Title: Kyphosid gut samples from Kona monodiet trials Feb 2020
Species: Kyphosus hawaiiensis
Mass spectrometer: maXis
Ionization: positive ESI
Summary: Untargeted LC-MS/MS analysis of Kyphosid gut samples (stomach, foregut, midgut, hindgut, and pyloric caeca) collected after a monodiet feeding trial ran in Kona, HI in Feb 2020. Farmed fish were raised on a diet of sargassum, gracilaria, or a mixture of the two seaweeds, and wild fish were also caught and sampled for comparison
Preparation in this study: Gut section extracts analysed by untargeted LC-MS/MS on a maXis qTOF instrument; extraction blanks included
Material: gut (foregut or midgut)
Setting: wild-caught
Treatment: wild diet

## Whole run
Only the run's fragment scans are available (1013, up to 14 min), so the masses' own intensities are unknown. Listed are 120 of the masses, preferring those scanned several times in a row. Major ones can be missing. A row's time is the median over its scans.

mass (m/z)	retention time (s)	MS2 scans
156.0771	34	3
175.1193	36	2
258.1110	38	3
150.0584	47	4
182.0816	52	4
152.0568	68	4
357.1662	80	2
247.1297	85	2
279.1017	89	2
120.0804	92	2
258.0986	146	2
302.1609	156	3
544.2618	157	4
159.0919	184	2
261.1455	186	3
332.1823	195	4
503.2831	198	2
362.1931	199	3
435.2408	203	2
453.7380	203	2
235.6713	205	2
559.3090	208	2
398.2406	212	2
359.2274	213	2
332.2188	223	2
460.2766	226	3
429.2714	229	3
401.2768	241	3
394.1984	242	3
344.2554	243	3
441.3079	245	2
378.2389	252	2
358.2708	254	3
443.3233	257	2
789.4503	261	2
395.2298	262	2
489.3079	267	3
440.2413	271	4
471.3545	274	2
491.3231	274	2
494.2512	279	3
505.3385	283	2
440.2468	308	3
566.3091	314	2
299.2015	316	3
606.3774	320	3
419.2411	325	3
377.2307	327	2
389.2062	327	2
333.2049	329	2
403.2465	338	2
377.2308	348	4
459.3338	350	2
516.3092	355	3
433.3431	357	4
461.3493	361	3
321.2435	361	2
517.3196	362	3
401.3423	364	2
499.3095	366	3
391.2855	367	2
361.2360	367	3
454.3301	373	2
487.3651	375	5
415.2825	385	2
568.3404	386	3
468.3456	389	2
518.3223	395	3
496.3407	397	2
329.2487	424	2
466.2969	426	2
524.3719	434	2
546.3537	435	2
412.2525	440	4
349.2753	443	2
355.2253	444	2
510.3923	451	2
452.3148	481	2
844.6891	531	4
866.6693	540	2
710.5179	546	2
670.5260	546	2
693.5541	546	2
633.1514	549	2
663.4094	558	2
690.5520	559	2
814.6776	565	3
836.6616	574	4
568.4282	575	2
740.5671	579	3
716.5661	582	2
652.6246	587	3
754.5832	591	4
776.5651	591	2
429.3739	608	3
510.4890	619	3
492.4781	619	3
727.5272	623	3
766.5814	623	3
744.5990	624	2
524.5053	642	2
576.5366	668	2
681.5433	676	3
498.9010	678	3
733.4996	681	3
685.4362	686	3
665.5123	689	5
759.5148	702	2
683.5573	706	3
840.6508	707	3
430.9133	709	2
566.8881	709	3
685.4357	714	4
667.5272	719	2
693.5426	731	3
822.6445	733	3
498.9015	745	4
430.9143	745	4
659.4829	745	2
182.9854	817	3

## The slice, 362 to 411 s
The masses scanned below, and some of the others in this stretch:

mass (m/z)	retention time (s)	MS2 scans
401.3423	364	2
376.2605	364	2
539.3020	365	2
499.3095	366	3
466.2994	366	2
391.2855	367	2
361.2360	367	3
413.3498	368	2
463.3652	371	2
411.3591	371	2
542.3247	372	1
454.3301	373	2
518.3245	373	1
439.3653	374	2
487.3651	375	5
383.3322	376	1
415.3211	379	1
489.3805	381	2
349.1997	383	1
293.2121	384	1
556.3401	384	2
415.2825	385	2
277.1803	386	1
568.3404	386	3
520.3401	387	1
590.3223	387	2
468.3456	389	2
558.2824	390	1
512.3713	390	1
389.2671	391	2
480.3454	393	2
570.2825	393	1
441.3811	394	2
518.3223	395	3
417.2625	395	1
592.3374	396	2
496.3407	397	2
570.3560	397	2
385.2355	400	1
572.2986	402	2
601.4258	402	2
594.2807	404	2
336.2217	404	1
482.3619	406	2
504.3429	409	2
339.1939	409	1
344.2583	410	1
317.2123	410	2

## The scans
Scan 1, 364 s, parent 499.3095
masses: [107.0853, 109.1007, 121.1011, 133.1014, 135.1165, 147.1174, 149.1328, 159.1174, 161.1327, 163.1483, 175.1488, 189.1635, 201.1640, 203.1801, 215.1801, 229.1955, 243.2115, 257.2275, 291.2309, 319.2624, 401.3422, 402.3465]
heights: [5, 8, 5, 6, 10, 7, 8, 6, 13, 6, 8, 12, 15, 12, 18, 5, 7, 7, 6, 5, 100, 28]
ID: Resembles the [M+H-2H2O]+ spectrum of CARP toxin (CC(CCCC(CO)COS(=O)(=O)O)C1CCC2C3C(O)CC4CC(O)CCC4(C)C3CC(O)C12C, m/z 497.2931); the precursor differs by +H2. Ion formula C27H47O6S+. The link is tentative.
Fragment ions:
  401.3422 C27H45O2+ (H2O4S lost)
  291.2309 C19H31O2+
  229.1955 C17H25+
  215.1801 C16H23+
  203.1801 C15H23+
  201.1640 C15H21+
  189.1635 C14H21+
  175.1488 C13H19+
  163.1483 C12H19+
  161.1327 C12H17+
  159.1174 C12H15+
  149.1328 C11H17+
  147.1174 C11H15+
  135.1165 C10H15+
  133.1014 C10H13+
  121.1011 C9H13+
  109.1007 C8H13+
  107.0853 C8H11+

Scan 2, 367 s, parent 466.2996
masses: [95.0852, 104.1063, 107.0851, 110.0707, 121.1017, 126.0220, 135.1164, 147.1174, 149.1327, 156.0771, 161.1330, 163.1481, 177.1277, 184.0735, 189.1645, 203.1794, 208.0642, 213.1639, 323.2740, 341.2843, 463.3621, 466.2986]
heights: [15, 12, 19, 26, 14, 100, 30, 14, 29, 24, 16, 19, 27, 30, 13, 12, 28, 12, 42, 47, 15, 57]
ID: Precursor ion composition C26H44NO4S+; no structure assigned.
Fragment ions:
  466.2986 C26H44NO4S+ (precursor)
  341.2843 C24H37O+
  323.2740 C24H35+
  213.1639 C16H21+
  208.0642 C7H14NO4S+
  203.1794 C15H23+
  189.1645 C14H21+
  177.1277 C12H17O+
  163.1481 C12H19+
  161.1330 C12H17+
  149.1327 C11H17+
  147.1174 C11H15+
  135.1164 C10H15+
  126.0220 C2H8NO3S+
  121.1017 C9H13+
  107.0851 C8H11+
  104.1063 C5H14NO+
  95.0852 C7H11+

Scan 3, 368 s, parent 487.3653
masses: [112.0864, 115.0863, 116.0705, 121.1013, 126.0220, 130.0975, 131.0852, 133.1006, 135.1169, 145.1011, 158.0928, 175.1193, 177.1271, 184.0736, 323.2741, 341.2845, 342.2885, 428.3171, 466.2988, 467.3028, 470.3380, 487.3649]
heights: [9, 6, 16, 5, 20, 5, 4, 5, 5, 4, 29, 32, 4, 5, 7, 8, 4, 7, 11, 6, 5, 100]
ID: Likely formula C28H46N4O3 ([M+H]+, ion C28H47N4O3+). Class: Carboxylic acids and derivatives.
Fragment ions:
  487.3649 C28H47N4O3+ (precursor)
  470.3380 C28H44N3O3+ (NH3 lost)
  428.3171 C27H42NO3+ (CH5N3 lost)
  341.2845 C24H37O+
  323.2741 C24H35+
  177.1271 C12H17O+
  175.1193 C6H15N4O2+
  158.0928 C6H12N3O2+
  145.1011 C11H13+
  135.1169 C10H15+
  133.1006 C10H13+
  131.0852 C10H11+
  130.0975 C5H12N3O+
  121.1013 C9H13+
  116.0705 C5H10NO2+
  115.0863 C5H11N2O+
  112.0864 C5H10N3+

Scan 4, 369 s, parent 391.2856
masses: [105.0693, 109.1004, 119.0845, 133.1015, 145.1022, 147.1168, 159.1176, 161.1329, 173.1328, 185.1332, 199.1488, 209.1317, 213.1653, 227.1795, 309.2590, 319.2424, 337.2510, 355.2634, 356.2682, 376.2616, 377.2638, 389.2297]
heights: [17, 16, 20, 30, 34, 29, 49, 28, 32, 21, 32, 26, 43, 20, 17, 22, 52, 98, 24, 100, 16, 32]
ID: The ion is C24H39O4+. Class: Steroids and steroid derivatives.
Fragment ions:
  376.2616 C23H36O4+•
  355.2634 C24H35O2+ (2 H2O lost)
  337.2510 C24H33O+ (3 H2O lost)
  319.2424 C24H31+
  227.1795 C17H23+
  209.1317 C16H17+
  199.1488 C15H19+
  185.1332 C14H17+
  173.1328 C13H17+
  161.1329 C12H17+
  147.1168 C11H15+
  133.1015 C10H13+
  119.0845 C9H11+
  109.1004 C8H13+
  105.0693 C8H9+

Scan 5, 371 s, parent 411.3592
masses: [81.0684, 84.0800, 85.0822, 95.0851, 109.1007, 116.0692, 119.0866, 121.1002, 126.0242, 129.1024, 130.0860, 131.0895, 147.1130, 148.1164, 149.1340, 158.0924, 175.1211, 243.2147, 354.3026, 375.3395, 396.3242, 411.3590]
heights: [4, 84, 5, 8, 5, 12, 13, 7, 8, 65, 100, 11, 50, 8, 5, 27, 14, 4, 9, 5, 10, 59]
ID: Probably FA 18:1 amide of lysine, C24H46N2O3, as [M+H]+.
Fragment ions:
  411.3590 C24H47N2O3+ (precursor)
  147.1130 C6H15N2O2+
  130.0860 C6H12NO2+
  129.1024 C6H13N2O+
  121.1002 C9H13+
  109.1007 C8H13+
  95.0851 C7H11+
  84.0800 C5H10N+

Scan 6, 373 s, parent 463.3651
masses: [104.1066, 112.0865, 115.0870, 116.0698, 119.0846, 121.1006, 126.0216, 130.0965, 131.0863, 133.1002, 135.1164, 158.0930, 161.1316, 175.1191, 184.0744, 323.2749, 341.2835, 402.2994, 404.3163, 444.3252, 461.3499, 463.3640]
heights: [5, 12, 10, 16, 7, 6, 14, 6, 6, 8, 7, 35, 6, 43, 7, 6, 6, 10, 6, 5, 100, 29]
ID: The ion is C26H47N4O3+. Class: Carboxylic acids and derivatives.
Fragment ions:
  463.3640 C26H47N4O3+ (precursor)
  404.3163 C25H42NO3+ (CH5N3 lost)
  402.2994 C25H40NO3+ (CH7N3 lost)
  341.2835 C24H37O+
  175.1191 C6H15N4O2+
  161.1316 C12H17+
  158.0930 C6H12N3O2+
  135.1164 C10H15+
  133.1002 C10H13+
  131.0863 C10H11+
  130.0965 C5H12N3O+
  121.1006 C9H13+
  119.0846 C9H11+
  116.0698 C5H10NO2+
  115.0870 C5H11N2O+
  112.0865 C5H10N3+
  104.1066 C5H14NO+

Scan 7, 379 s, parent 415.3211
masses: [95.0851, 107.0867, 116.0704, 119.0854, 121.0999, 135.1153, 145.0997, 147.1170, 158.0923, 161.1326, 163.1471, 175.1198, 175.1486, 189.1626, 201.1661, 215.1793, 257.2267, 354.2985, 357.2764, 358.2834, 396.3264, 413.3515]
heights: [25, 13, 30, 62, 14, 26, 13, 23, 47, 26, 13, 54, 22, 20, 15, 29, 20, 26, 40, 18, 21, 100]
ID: The ion is C27H43O3+.

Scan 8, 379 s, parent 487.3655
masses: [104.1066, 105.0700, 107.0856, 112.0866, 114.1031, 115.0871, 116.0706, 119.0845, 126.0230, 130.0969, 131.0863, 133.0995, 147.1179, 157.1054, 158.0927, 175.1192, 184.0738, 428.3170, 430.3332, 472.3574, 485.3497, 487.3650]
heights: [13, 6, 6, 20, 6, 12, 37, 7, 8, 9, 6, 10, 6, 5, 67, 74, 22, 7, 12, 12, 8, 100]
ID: Likely formula C28H46N4O3 ([M+H]+, ion C28H47N4O3+).
Fragment ions:
  487.3650 C28H47N4O3+ (precursor)
  428.3170 C27H42NO3+ (CH5N3 lost)
  175.1192 C6H15N4O2+
  158.0927 C6H12N3O2+
  131.0863 C10H11+
  130.0969 C5H12N3O+
  119.0845 C9H11+
  116.0706 C5H10NO2+
  115.0871 C5H11N2O+
  114.1031 C5H12N3+
  112.0866 C5H10N3+
  107.0856 C8H11+
  105.0700 C8H9+
  104.1066 C5H14NO+

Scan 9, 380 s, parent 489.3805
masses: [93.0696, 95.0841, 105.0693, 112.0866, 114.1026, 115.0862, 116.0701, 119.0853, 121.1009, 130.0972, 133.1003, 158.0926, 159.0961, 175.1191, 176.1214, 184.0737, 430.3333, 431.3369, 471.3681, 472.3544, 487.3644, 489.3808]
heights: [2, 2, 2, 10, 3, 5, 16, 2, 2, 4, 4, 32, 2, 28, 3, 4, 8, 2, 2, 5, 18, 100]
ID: Likely formula C28H48N4O3 ([M+H]+, ion C28H49N4O3+).
Fragment ions:
  489.3808 C28H49N4O3+ (precursor)
  472.3544 C28H46N3O3+ (NH3 lost)
  471.3681 C28H47N4O2+ (H2O lost)
  175.1191 C6H15N4O2+
  158.0926 C6H12N3O2+
  133.1003 C10H13+
  130.0972 C5H12N3O+
  121.1009 C9H13+
  119.0853 C9H11+
  116.0701 C5H10NO2+
  115.0862 C5H11N2O+
  114.1026 C5H12N3+
  112.0866 C5H10N3+
  105.0693 C8H9+
  93.0696 C7H9+

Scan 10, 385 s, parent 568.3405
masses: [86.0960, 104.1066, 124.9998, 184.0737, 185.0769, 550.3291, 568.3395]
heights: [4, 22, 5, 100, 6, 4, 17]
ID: Fragments are those of a lysophosphatidylcholine. Mass fits LPC 22:6, C30H50NO7P, as [M+H]+.
Fragment ions:
  568.3395 C30H51NO7P+ (precursor)
  550.3291 C30H49NO6P+ (H2O lost)
  184.0737 C5H15NO4P+
  124.9998 C2H6O4P+
  104.1066 C5H14NO+

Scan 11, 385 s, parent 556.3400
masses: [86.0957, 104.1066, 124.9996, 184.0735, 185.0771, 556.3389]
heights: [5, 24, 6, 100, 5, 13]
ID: [M+H]+ of LPC 21:5, C29H50NO7P (rule-based lipid annotation).
Fragment ions:
  556.3389 C29H51NO7P+ (precursor)
  184.0735 C5H15NO4P+
  124.9996 C2H6O4P+
  104.1066 C5H14NO+
  86.0957 C5H12N+

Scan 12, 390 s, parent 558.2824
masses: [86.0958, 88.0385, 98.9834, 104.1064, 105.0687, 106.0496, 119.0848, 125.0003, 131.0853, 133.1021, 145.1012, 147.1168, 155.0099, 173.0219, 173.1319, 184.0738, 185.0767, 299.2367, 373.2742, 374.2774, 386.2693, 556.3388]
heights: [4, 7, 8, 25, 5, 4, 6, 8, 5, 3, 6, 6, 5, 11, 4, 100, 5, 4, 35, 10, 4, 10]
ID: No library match. Formula: undetermined. Fragments with one fitting formula: 147.1168 C11H15+, 145.1012 C11H13+, 119.0848 C9H11+, 104.1064 C5H14NO+, 88.0385 C3H6NO2+.

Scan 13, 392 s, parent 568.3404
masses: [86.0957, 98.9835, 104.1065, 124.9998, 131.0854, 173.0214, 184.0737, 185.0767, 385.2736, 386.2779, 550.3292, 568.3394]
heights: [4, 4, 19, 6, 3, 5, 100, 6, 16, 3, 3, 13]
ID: Level 3: LPC 22:6 | C30H50NO7P | [M+H]+.
Fragment ions:
  568.3394 C30H51NO7P+ (precursor)
  385.2736 C25H37O3+
  184.0737 C5H15NO4P+
  173.0214 C3H10O6P+
  124.9998 C2H6O4P+
  104.1065 C5H14NO+
  98.9835 H4O4P+

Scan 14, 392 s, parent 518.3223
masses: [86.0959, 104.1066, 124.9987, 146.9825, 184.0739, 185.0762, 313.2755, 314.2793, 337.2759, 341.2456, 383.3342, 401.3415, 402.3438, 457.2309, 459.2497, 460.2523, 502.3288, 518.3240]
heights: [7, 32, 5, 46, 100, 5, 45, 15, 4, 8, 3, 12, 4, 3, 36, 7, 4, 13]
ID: The ion is C24H50NNaO7P+. Class: Glycerophospholipids.
Fragment ions:
  518.3240 C24H50NNaO7P+ (precursor)
  313.2755 C22H35N+•
  146.9825 C2H5NaO4P+
  104.1066 C5H14NO+
  86.0959 C5H12N+

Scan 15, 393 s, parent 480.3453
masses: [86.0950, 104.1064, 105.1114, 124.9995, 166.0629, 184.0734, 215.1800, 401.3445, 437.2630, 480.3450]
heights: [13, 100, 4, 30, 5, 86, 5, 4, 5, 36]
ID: Likely formula C24H50NO6P ([M+H]+, ion C24H51NO6P+). Class: Glycerophospholipids.
Fragment ions:
  480.3450 C24H51NO6P+ (precursor)
  215.1800 C16H23+
  184.0734 C5H15NO4P+
  166.0629 C5H13NO3P+
  124.9995 C2H6O4P+
  104.1064 C5H14NO+

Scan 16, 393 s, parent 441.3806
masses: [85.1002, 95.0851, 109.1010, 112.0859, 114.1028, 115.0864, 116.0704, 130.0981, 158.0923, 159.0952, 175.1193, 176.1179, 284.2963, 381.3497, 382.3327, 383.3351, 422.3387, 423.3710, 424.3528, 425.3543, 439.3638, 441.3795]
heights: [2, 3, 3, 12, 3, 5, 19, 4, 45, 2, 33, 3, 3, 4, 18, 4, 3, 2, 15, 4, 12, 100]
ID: Level 2: C24H48N4O3 | [M+H]+ | CCCCCCCCCCCCCCCCCC(=O)NC(CCCN=C(N)N)C(=O)O The spectrum does not place double bonds or branches.
Fragment ions:
  441.3795 C24H49N4O3+ (precursor)
  424.3528 C24H46N3O3+ (NH3 lost)
  382.3327 C23H44NO3+ (CH5N3 lost)
  176.1179 C10H14N3+
  175.1193 C6H15N4O2+
  158.0923 C6H12N3O2+
  130.0981 C5H12N3O+
  116.0704 C5H10NO2+
  115.0864 C5H11N2O+
  114.1028 C5H12N3+
  112.0859 C5H10N3+
  109.1010 C8H13+
  95.0851 C7H11+
  85.1002 C6H13+

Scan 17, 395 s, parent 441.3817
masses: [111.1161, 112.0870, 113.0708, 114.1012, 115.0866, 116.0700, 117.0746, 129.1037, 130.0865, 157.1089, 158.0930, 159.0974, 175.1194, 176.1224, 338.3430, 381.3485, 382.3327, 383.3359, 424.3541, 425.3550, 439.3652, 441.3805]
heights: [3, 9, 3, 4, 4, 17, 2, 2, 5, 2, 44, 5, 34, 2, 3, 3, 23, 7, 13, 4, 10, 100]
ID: [M+H]+ of C24H48N4O3; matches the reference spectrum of CCCCCCCCCCCCCCCCCC(=O)NC(CCCN=C(N)N)C(=O)O. Chain isomers are possible.
Fragment ions:
  441.3805 C24H49N4O3+ (precursor)
  424.3541 C24H46N3O3+ (NH3 lost)
  382.3327 C23H44NO3+ (CH5N3 lost)
  381.3485 C23H45N2O2+ (CH4N2O lost)
  175.1194 C6H15N4O2+
  158.0930 C6H12N3O2+
  157.1089 C6H13N4O+
  116.0700 C5H10NO2+
  115.0866 C5H11N2O+
  113.0708 C5H9N2O+
  112.0870 C5H10N3+

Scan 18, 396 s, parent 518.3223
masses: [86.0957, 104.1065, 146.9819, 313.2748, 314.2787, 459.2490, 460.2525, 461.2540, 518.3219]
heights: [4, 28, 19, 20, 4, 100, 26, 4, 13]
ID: Tentative: LPC 16:0 (C24H50NO7P, [M+Na]+). Class: lysophosphatidylcholine.
Fragment ions:
  518.3219 C24H50NNaO7P+ (precursor)
  459.2490 C21H41NaO7P+ (C3H9N lost)
  146.9819 C2H5NaO4P+
  104.1065 C5H14NO+
  86.0957 C5H12N+

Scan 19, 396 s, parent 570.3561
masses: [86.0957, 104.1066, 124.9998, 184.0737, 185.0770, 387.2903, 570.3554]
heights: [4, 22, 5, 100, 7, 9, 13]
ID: [M+H]+ of LPC 22:5, C30H52NO7P (rule-based lipid annotation).
Fragment ions:
  570.3554 C30H53NO7P+ (precursor)
  387.2903 C25H39O3+
  184.0737 C5H15NO4P+
  124.9998 C2H6O4P+
  104.1066 C5H14NO+

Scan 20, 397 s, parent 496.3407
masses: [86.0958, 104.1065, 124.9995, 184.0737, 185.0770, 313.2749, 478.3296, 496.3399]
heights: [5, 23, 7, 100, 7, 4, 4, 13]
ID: Comes out with scan 18, and the two masses fit one molecule, C24H50NO7P, as [M+Na]+ there and [M+H]+ here. LPC 16:0, C24H50NO7P, [M+H]+; lysophosphatidylcholine by its class-specific fragments.
Fragment ions:
  496.3399 C24H51NO7P+ (precursor)
  184.0737 C5H15NO4P+
  124.9995 C2H6O4P+
  104.1065 C5H14NO+
  86.0958 C5H12N+

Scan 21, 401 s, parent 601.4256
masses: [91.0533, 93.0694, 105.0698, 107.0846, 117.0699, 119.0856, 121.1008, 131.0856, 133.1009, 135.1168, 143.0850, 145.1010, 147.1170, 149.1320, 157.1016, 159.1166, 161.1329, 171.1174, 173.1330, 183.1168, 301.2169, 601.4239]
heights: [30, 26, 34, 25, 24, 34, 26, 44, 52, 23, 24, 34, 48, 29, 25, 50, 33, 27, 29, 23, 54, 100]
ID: The ion is C40H57O4+.
Fragment ions:
  601.4239 C40H57O4+ (precursor)
  301.2169 C20H29O2+
  183.1168 C14H15+
  173.1330 C13H17+
  171.1174 C13H15+
  161.1329 C12H17+
  159.1166 C12H15+
  157.1016 C12H13+
  149.1320 C11H17+
  147.1170 C11H15+
  145.1010 C11H13+
  143.0850 C11H11+
  135.1168 C10H15+
  133.1009 C10H13+
  131.0856 C10H11+
  121.1008 C9H13+
  119.0856 C9H11+
  117.0699 C9H9+
  107.0846 C8H11+
  105.0698 C8H9+
  93.0694 C7H9+
  91.0533 C7H7+

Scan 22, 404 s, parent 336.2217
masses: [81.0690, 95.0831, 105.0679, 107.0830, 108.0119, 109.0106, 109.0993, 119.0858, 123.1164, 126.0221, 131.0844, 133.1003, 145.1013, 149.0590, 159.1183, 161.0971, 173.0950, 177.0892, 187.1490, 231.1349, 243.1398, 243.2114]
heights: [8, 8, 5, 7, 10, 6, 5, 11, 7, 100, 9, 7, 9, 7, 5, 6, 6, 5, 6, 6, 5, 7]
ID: Likely formula C16H33NO4S ([M+H]+, ion C16H34NO4S+).
Ranked candidates for C16H33NO4S [M+H]+:
  44% N-tetradecanoyl-taurine, CCCCCCCCCCCCCC(=O)NCCS(=O)(=O)O
  56% something else
Fragment ions:
  173.0950 C12H13O+
  149.0590 C9H9O2+
  145.1013 C11H13+
  133.1003 C10H13+
  131.0844 C10H11+
  126.0221 C2H8NO3S+
  123.1164 C9H15+
  119.0858 C9H11+
  109.0106 C6H5S+
  108.0119 C2H6NO2S+
  81.0690 C6H9+

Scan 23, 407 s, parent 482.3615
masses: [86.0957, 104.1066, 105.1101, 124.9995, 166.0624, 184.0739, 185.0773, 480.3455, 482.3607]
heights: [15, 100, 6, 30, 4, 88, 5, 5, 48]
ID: [M+H]+ of LPC O-16:0, C24H52NO6P; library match, given at the level the spectrum supports. (ether lysophosphatidylcholine).
Fragment ions:
  482.3607 C24H53NO6P+ (precursor)
  184.0739 C5H15NO4P+
  166.0624 C5H13NO3P+
  124.9995 C2H6O4P+
  104.1066 C5H14NO+
  86.0957 C5H12N+

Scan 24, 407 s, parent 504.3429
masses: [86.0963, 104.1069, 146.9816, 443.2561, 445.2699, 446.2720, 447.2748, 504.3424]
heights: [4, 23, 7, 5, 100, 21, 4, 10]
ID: Elutes with scan 23, and the two masses fit one molecule, C24H52NO6P, as [M+H]+ there and [M+Na]+ here. Tentatively the lipid LPC O-16:0 (C24H52NO6P, [M+Na]+).
Fragment ions:
  504.3424 C24H52NNaO6P+ (precursor)
  445.2699 C21H43NaO6P+ (C3H9N lost)
  146.9816 C2H5NaO4P+
  104.1069 C5H14NO+

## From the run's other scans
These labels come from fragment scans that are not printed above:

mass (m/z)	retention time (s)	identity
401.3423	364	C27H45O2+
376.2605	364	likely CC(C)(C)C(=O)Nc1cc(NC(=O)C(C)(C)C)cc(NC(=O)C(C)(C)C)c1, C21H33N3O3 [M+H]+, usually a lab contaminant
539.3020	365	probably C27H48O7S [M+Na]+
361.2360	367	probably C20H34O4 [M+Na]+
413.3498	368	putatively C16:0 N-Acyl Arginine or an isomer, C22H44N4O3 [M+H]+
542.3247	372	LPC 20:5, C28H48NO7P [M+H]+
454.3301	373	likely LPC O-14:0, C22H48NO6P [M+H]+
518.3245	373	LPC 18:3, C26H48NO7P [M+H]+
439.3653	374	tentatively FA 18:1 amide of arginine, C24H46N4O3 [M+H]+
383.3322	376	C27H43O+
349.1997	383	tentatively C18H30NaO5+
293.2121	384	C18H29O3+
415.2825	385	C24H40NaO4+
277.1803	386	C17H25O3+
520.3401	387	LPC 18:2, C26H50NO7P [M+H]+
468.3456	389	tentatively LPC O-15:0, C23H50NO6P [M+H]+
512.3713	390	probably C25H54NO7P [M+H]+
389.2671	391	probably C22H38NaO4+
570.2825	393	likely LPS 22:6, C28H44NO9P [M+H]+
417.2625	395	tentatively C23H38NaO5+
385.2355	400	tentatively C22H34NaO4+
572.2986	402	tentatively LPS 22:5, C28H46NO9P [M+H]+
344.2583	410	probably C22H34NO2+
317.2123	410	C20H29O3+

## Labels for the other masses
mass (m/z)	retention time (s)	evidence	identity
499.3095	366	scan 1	C27H47O6S+
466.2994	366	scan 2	C26H44NO4S+
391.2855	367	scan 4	C24H39O4+
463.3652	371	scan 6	C26H47N4O3+
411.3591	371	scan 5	likely FA 18:1 amide of lysine, C24H46N2O3 [M+H]+
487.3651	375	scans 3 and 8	probably C28H46N4O3 [M+H]+
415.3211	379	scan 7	probably C27H43O3+
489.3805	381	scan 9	probably C28H48N4O3 [M+H]+
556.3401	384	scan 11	LPC 21:5, C29H50NO7P [M+H]+
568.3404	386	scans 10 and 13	LPC 22:6, C30H50NO7P [M+H]+
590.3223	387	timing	probably [M+Na]+ of the molecule that gives 568.3404 (LPC 22:6)
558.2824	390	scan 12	unknown
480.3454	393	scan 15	probably C24H50NO6P [M+H]+
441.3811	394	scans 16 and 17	putatively CCCCCCCCCCCCCCCCCC(=O)NC(CCCN=C(N)N)C(=O)O or an isomer, C24H48N4O3 [M+H]+
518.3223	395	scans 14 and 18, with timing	probably [M+Na]+ of the molecule that gives 496.3407 (LPC 16:0)
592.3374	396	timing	probably [M+Na]+ of the molecule that gives 570.3560 (LPC 22:5)
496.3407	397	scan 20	LPC 16:0, C24H50NO7P [M+H]+
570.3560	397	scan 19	LPC 22:5, C30H52NO7P [M+H]+
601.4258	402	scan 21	C40H57O4+
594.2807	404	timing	probably [M+Na]+ of the molecule that gives 572.2986 (tentatively LPS 22:5)
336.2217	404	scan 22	probably C16H33NO4S [M+H]+
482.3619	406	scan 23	putatively LPC O-16:0, C24H52NO6P [M+H]+
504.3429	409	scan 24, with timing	probably [M+Na]+ of the molecule that gives 482.3619 (putatively LPC O-16:0)
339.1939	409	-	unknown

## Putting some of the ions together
- At 386 s, 2 masses probably come from one molecule, LPC 22:6 (C30H50NO7P): 568.3404 [M+H]+ and 590.3223 [M+Na]+.
- At 397 s, 2 masses probably come from one molecule, LPC 16:0 (C24H50NO7P): 496.3407 [M+H]+ and 518.3223 [M+Na]+.
- At 397 s, 2 masses probably come from one molecule, LPC 22:5 (C30H52NO7P): 570.3560 [M+H]+ and 592.3374 [M+Na]+.
- At 402 s, 2 masses probably come from one molecule, tentatively LPS 22:5 (C28H46NO9P): 572.2986 [M+H]+ and 594.2807 [M+Na]+.
- At 406 s, 2 masses probably come from one molecule, putatively LPC O-16:0 (C24H52NO6P): 482.3619 [M+H]+ and 504.3429 [M+Na]+.